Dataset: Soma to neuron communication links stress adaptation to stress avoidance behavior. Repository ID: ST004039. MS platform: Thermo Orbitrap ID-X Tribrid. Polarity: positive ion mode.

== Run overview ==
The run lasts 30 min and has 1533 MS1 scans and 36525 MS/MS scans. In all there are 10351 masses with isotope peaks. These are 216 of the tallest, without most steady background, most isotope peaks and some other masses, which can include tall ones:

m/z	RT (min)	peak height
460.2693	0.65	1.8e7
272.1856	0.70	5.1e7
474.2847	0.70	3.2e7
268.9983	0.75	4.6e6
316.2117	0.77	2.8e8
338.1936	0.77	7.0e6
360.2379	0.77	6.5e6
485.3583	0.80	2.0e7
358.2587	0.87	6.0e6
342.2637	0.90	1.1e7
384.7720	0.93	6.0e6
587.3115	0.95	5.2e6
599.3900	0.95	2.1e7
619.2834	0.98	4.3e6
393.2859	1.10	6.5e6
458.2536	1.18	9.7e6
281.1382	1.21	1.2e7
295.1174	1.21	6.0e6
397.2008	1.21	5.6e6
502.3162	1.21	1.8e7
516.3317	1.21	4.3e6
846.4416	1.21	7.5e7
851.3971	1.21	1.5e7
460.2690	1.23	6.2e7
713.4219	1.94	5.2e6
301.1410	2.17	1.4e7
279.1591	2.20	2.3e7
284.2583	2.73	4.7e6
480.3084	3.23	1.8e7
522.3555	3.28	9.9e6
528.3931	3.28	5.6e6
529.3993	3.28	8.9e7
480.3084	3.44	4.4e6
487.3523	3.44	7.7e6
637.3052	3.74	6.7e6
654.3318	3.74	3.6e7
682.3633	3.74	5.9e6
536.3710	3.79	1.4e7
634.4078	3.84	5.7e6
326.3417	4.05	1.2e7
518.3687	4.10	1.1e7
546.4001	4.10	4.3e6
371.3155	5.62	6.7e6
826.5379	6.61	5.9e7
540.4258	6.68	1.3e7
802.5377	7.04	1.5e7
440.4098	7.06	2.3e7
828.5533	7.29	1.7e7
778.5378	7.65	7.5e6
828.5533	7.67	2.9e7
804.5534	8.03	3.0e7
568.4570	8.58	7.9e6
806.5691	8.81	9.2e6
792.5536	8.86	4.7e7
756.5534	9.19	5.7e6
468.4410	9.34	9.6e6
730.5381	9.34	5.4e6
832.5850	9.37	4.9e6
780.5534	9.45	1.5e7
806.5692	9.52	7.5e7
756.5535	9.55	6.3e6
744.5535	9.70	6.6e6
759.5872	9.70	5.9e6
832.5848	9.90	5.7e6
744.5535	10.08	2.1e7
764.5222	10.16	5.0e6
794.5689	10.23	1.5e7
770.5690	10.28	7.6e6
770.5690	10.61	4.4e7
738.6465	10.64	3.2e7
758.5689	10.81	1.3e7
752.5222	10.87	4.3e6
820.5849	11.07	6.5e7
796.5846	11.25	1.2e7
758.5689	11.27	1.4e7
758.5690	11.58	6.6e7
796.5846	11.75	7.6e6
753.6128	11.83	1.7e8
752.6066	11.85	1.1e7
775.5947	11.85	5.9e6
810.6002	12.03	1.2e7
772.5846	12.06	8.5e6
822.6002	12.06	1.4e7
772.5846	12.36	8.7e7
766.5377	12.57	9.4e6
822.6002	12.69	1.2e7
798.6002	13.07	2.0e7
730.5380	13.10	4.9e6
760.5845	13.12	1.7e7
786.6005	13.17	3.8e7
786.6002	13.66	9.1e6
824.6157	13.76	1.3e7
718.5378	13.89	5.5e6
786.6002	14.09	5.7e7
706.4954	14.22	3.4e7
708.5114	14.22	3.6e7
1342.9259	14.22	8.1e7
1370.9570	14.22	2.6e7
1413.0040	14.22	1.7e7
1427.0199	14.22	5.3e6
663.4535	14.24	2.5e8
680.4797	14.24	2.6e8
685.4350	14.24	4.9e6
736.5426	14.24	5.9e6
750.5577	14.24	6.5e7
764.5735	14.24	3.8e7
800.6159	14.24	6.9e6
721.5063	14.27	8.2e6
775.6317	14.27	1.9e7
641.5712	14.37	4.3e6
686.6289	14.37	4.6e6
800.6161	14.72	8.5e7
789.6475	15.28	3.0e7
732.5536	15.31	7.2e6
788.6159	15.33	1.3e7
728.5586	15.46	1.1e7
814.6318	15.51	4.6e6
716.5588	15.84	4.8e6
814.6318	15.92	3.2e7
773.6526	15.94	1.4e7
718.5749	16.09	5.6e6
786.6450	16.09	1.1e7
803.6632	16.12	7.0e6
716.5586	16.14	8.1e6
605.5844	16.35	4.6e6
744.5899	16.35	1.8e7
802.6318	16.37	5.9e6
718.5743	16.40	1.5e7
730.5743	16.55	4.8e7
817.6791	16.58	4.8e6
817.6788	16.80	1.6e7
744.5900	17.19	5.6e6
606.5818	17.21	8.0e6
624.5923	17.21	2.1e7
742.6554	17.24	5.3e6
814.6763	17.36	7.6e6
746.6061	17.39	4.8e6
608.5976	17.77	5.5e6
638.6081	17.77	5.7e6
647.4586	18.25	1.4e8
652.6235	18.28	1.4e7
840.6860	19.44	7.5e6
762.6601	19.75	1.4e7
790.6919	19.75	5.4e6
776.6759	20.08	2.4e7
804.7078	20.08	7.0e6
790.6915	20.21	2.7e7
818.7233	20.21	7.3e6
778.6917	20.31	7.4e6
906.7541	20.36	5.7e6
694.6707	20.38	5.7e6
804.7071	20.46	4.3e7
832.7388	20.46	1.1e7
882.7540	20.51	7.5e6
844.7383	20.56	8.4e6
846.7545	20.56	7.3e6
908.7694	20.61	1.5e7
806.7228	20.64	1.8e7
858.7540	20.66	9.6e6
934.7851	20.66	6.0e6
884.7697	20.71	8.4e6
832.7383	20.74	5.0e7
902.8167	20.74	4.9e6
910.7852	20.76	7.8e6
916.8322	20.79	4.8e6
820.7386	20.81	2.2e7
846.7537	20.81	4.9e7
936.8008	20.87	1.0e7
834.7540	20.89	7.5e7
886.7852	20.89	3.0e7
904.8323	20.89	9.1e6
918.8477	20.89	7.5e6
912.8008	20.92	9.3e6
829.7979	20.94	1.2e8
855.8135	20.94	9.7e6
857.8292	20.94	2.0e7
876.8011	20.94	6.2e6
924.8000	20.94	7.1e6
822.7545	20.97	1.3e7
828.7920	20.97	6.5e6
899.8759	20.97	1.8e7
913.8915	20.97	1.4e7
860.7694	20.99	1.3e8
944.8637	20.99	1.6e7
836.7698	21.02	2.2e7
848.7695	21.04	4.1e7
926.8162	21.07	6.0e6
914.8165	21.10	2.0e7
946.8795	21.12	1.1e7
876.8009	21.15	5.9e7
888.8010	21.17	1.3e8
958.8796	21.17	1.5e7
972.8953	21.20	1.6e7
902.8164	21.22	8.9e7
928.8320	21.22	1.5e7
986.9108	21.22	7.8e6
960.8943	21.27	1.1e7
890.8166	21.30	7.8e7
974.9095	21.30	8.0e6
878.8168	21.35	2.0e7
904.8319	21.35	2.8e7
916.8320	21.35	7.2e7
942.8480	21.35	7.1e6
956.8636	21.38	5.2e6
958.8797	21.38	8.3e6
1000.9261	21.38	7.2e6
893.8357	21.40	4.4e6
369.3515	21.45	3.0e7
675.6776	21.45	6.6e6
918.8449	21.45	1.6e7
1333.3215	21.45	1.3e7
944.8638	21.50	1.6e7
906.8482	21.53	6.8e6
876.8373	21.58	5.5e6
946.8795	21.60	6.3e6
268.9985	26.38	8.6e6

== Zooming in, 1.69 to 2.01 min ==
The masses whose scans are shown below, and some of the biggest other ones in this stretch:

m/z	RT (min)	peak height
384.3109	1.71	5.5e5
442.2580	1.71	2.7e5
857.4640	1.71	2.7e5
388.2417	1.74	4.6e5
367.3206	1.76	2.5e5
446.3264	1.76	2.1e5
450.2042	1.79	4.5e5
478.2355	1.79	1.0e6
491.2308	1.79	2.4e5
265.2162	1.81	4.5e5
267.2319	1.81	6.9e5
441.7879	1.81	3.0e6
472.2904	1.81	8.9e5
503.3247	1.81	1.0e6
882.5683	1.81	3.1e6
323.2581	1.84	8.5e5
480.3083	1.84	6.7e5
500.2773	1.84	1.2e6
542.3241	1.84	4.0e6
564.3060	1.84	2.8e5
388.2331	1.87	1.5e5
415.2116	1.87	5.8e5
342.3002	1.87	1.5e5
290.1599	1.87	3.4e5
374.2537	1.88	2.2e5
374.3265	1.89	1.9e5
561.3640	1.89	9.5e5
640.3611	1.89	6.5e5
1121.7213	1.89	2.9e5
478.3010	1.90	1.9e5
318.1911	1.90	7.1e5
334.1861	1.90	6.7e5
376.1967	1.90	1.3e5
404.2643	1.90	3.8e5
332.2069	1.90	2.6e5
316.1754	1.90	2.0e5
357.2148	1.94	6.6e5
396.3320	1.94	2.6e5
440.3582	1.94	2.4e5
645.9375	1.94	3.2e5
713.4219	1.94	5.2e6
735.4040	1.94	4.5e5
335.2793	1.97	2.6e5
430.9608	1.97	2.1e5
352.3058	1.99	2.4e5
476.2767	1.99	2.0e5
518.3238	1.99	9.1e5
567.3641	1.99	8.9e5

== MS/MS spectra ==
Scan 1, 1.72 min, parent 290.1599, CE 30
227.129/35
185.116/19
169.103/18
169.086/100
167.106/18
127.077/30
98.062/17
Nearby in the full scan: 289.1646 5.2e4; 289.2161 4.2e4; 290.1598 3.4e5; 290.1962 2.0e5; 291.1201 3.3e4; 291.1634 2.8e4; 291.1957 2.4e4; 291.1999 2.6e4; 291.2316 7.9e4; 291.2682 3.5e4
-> Likely formula C13H20O6 ([M+NH4]+, ion C13H24NO6+). This scan alone may not settle the call. (p = 0.86).
Peak assignments: 185.116 C10H17O3+ | 169.086 C9H13O3+ | 167.106 C10H15O2+
Possible structures for C13H20O6 [M+NH4]+ (probability): 6,8-dioxotridecanedioic acid, O=C(O)CCCCC(=O)CC(=O)CCCCC(=O)O (4%) | CCC1CC(=O)OC(C)CC(=O)OC(C)CC(=O)O1 (3%) | CC(C)(CC(=O)CC(=O)CC(C)(C)C(=O)O)C(=O)O (in silico) (3%) | not listed (90%)

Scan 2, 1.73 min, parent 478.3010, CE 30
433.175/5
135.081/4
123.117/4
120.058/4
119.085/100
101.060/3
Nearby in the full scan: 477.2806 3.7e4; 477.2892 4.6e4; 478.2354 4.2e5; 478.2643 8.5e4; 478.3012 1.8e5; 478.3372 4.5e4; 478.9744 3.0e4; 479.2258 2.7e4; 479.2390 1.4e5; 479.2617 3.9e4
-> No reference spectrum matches. Tentative formulas, best first: C23H44NO9+, score 0.70. If C23H44NO9+: peaks explained: 135.081 C9H11O+, 123.117 C9H15+, 119.085 C9H11+. The spectrum may be mixed.

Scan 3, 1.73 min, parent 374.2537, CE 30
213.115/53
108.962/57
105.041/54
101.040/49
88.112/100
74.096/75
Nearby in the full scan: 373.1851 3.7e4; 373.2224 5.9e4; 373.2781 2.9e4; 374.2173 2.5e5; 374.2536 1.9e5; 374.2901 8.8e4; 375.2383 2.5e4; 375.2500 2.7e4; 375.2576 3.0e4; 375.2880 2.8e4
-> Best ion formula, uncertain: C19H36NO6+. This scan alone may not settle the call. (p = 0.88) The spectrum may be mixed.
Peak assignments: 88.112 C5H14N+ | 74.096 C4H12N+

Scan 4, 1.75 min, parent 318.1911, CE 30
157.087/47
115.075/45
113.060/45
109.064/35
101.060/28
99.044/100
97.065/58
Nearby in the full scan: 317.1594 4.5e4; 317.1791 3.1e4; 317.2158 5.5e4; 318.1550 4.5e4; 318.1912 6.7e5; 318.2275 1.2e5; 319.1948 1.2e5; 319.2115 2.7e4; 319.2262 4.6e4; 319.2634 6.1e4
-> Likely formula C15H24O6 ([M+NH4]+, ion C15H28NO6+). (p = 0.91).
Peak assignments: 157.087 C8H13O3+ | 115.075 C6H11O2+ | 113.060 C6H9O2+ | 109.064 C7H9O+ | 101.060 C5H9O2+ | 99.044 C5H7O2+ | 97.065 C6H9O+

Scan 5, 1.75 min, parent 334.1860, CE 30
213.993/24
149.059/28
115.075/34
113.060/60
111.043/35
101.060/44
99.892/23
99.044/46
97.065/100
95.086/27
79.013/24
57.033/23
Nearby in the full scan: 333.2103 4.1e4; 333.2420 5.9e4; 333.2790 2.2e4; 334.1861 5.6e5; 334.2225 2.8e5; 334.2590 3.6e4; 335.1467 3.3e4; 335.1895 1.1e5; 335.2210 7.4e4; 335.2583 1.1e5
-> Likely formula C15H24O7 ([M+NH4]+, ion C15H28NO7+). This scan alone may not settle the call. (p = 0.75).
Peak assignments: 149.059 C9H9O2+ | 115.075 C6H11O2+ | 113.060 C6H9O2+ | 111.043 C6H7O2+ | 101.060 C5H9O2+ | 99.044 C5H7O2+ | 97.065 C6H9O+ | 95.086 C7H11+ | 57.033 C3H5O+

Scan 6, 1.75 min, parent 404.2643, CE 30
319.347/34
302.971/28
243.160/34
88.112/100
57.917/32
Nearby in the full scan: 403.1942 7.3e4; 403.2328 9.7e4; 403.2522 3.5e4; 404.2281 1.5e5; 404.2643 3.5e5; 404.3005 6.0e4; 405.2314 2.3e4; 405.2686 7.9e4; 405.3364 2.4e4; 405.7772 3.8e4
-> Best ion formula, uncertain: C20H38NO7+. (p = 0.54).
Peak assignments: 243.160 C13H23O4+ | 88.112 C5H14N+

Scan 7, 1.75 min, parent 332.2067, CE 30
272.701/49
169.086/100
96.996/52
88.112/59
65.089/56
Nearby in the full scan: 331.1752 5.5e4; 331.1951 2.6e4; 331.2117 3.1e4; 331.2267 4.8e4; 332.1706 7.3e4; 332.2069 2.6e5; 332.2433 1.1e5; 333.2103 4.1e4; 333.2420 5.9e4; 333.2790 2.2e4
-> Best ion formula, uncertain: C16H30NO6+. This scan alone may not settle the call. (p = 0.83).
Peak assignments: 169.086 C9H13O3+ | 88.112 C5H14N+

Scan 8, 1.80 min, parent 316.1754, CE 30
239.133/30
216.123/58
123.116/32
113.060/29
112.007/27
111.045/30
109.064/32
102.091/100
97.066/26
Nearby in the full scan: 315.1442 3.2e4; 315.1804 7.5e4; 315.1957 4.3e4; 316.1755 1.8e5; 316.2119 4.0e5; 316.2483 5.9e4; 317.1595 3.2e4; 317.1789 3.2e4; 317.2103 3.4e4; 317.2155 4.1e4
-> Best ion formula, uncertain: C15H26NO6+. (p = 0.81) The spectrum may be mixed.
Peak assignments: 216.123 C10H18NO4+ | 123.116 C9H15+ | 113.060 C6H9O2+ | 111.045 C6H7O2+ | 109.064 C7H9O+ | 102.091 C5H12NO+

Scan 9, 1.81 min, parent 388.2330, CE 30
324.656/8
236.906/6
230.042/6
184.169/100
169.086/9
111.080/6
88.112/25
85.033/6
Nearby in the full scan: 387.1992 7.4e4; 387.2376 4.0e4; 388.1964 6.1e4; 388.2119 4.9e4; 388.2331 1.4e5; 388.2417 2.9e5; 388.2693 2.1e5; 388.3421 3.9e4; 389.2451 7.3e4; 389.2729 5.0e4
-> Best ion formula, uncertain: C19H34NO7+. Another ion of the same compound would help confirm this. (p = 0.82) The spectrum may be mixed.
Peak assignments: 184.169 C11H22NO+ | 169.086 C9H13O3+ | 111.080 C7H11O+ | 88.112 C5H14N+

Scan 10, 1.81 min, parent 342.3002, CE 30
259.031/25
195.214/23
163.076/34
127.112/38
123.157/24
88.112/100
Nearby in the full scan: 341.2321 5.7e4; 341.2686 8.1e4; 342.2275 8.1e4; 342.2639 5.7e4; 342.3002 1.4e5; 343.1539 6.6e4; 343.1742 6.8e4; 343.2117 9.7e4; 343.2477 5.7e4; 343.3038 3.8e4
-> Best ion formula, uncertain: C20H40NO3+. (p = 0.69) The spectrum may be mixed.
Peak assignments: 127.112 C8H15O+ | 88.112 C5H14N+

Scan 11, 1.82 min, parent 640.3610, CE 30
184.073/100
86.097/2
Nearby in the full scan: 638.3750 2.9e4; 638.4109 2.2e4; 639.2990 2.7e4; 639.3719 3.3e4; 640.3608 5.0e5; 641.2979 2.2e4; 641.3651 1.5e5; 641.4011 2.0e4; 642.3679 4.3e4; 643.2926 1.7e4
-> Best ion formula, uncertain: C33H55NO9P+.
Peak assignments: 184.073 C5H15NO4P+

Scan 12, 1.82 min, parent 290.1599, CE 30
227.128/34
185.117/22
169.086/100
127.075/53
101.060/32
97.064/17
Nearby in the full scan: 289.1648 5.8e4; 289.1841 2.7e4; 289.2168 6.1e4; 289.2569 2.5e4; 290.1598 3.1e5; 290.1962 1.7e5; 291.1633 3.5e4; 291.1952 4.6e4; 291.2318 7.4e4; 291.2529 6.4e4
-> Likely formula C13H20O6 ([M+NH4]+, ion C13H24NO6+). (p = 0.84).
Peak assignments: 227.128 C12H19O4+ (CH5NO2 lost) | 185.117 C10H17O3+ | 169.086 C9H13O3+ | 127.075 C7H11O2+ | 101.060 C5H9O2+ | 97.064 C6H9O+

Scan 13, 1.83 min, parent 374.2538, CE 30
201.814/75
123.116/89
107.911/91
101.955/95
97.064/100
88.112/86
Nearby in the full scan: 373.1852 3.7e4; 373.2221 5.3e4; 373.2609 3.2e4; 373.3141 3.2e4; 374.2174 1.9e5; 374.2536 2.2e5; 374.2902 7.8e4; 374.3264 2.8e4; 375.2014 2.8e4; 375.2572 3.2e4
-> Best ion formula, uncertain: C19H36NO6+. This scan alone may not settle the call. (p = 0.88) The spectrum may be mixed.
Peak assignments: 123.116 C9H15+ | 97.064 C6H9O+ | 88.112 C5H14N+

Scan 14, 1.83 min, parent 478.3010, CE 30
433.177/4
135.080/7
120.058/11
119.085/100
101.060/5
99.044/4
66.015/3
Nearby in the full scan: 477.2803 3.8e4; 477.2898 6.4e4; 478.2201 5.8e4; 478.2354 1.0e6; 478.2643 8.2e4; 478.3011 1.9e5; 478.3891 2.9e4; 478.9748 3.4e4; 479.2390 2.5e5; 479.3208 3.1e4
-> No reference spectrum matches. Formula: undetermined. Small ions: 135.080 C9H11O+, 119.085 C9H11+. The spectrum may be mixed.

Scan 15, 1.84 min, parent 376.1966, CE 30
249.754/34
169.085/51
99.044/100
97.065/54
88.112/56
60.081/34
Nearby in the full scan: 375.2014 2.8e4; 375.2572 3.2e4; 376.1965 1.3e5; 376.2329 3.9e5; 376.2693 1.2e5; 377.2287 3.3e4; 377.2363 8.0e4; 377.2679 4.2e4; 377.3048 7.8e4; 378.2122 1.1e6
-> Best ion formula, uncertain: C17H30NO8+. (p = 0.62) The spectrum may be mixed.
Peak assignments: 169.085 C9H13O3+ | 99.044 C5H7O2+ | 97.065 C6H9O+ | 88.112 C5H14N+ | 60.081 C3H10N+

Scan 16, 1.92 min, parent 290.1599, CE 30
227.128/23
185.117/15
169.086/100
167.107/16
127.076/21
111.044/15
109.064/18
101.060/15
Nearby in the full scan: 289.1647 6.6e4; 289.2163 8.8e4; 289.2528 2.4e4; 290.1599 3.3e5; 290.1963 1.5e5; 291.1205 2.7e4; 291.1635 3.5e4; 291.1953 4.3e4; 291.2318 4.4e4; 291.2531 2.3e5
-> Likely formula C13H20O6 ([M+NH4]+, ion C13H24NO6+). (p = 0.90).
Peak assignments: 227.128 C12H19O4+ (CH5NO2 lost) | 185.117 C10H17O3+ | 169.086 C9H13O3+ | 167.107 C10H15O2+ | 127.076 C7H11O2+ | 111.044 C6H7O2+ | 109.064 C7H9O+ | 101.060 C5H9O2+
Possible structures for C13H20O6 [M+NH4]+ (probability): 6,8-dioxotridecanedioic acid, O=C(O)CCCCC(=O)CC(=O)CCCCC(=O)O (5%) | CCC1CC(=O)OC(C)CC(=O)OC(C)CC(=O)O1 (3%) | CC(C)(CC(=O)CC(=O)CC(C)(C)C(=O)O)C(=O)O (in silico) (3%) | not listed (89%)

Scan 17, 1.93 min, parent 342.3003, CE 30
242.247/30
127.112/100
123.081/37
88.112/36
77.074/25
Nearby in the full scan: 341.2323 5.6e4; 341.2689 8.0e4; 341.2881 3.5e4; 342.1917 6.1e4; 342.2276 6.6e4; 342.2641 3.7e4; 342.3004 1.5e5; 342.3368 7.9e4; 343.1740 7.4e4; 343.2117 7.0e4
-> The ion is C20H40NO3+. (p = 0.92).
Peak assignments: 242.247 C15H32NO+ | 127.112 C8H15O+ | 123.081 C8H11O+ | 88.112 C5H14N+

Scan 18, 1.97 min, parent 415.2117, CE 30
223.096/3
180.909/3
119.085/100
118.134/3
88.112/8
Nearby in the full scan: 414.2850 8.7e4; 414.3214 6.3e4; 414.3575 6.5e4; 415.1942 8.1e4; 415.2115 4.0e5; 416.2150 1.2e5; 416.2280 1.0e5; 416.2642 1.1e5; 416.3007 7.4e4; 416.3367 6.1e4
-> Best ion formula, uncertain: C24H31O6+. This scan alone may not settle the call. (p = 0.88).
Peak assignments: 119.085 C9H11+
Possible structures (probability): Schizandrin, COc1cc2c(c(OC)c1OC)-c1c(cc(OC)c(OC)c1OC)CC(C)(O)C(C)C2 as [M+H-H2O]+ (21%) | Dimethyldibenzylidene sorbitol, Cc1ccc(C2OC3COC(c4ccc(C)c(C)c4)OC3C(C(O)CO)O2)cc1C as [M+H]+ (4%) | CCc1ccc(C2OC3COC(c4ccc(CC)cc4)OC3C(C(O)CO)O2)cc1 as [M+H]+ (3%) | not listed (72%)

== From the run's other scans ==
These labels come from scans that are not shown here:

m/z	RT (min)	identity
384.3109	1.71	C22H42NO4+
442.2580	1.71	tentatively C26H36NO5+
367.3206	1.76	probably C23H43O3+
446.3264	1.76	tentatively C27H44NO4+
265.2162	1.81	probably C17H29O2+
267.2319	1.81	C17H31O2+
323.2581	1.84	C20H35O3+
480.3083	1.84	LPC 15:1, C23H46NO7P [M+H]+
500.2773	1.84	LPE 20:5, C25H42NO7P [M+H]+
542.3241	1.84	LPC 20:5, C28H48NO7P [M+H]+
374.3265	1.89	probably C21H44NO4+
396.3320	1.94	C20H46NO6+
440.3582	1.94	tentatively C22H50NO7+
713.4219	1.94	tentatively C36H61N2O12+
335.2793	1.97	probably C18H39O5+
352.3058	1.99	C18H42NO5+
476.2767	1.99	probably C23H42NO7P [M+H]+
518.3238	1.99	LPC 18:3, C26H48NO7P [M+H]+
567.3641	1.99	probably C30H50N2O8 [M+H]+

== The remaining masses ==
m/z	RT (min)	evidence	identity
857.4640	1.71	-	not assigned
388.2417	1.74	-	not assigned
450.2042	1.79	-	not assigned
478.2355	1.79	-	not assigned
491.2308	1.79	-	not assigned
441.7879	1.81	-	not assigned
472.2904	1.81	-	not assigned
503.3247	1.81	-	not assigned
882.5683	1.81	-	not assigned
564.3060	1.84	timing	probably [M+Na]+ of the molecule that gives 542.3241 (LPC 20:5)
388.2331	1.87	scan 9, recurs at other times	tentatively C19H34NO7+ (the spectrum may be mixed) (perhaps background, or a peak's tail)
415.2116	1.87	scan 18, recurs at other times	tentatively C24H31O6+ (perhaps background, or a peak's tail)
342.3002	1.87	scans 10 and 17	tentatively C20H40NO3+ (the spectrum may be mixed)
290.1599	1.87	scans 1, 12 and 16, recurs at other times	probably C13H20O6 [M+NH4]+ (perhaps background, or a peak's tail)
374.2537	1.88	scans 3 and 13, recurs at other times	tentatively C19H36NO6+ (the spectrum may be mixed) (perhaps background, or a peak's tail)
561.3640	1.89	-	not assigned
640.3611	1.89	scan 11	tentatively C33H55NO9P+
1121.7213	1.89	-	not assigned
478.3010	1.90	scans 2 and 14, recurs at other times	not assigned (perhaps background, or a peak's tail)
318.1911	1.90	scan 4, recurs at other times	probably C15H24O6 [M+NH4]+ (perhaps background, or a peak's tail)
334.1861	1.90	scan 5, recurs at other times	probably C15H24O7 [M+NH4]+ (perhaps background, or a peak's tail)
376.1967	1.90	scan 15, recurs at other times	tentatively C17H30NO8+ (the spectrum may be mixed) (perhaps background, or a peak's tail)
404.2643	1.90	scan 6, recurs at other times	tentatively C20H38NO7+ (perhaps background, or a peak's tail)
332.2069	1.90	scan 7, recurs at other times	tentatively C16H30NO6+ (perhaps background, or a peak's tail)
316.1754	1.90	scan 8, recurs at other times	tentatively C15H26NO6+ (the spectrum may be mixed) (perhaps background, or a peak's tail)
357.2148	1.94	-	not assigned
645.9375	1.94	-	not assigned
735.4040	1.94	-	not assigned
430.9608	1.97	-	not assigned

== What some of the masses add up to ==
- At 1.84 min, 2 masses probably come from one molecule, LPC 20:5 (C28H48NO7P): 542.3241 [M+H]+ and 564.3060 [M+Na]+.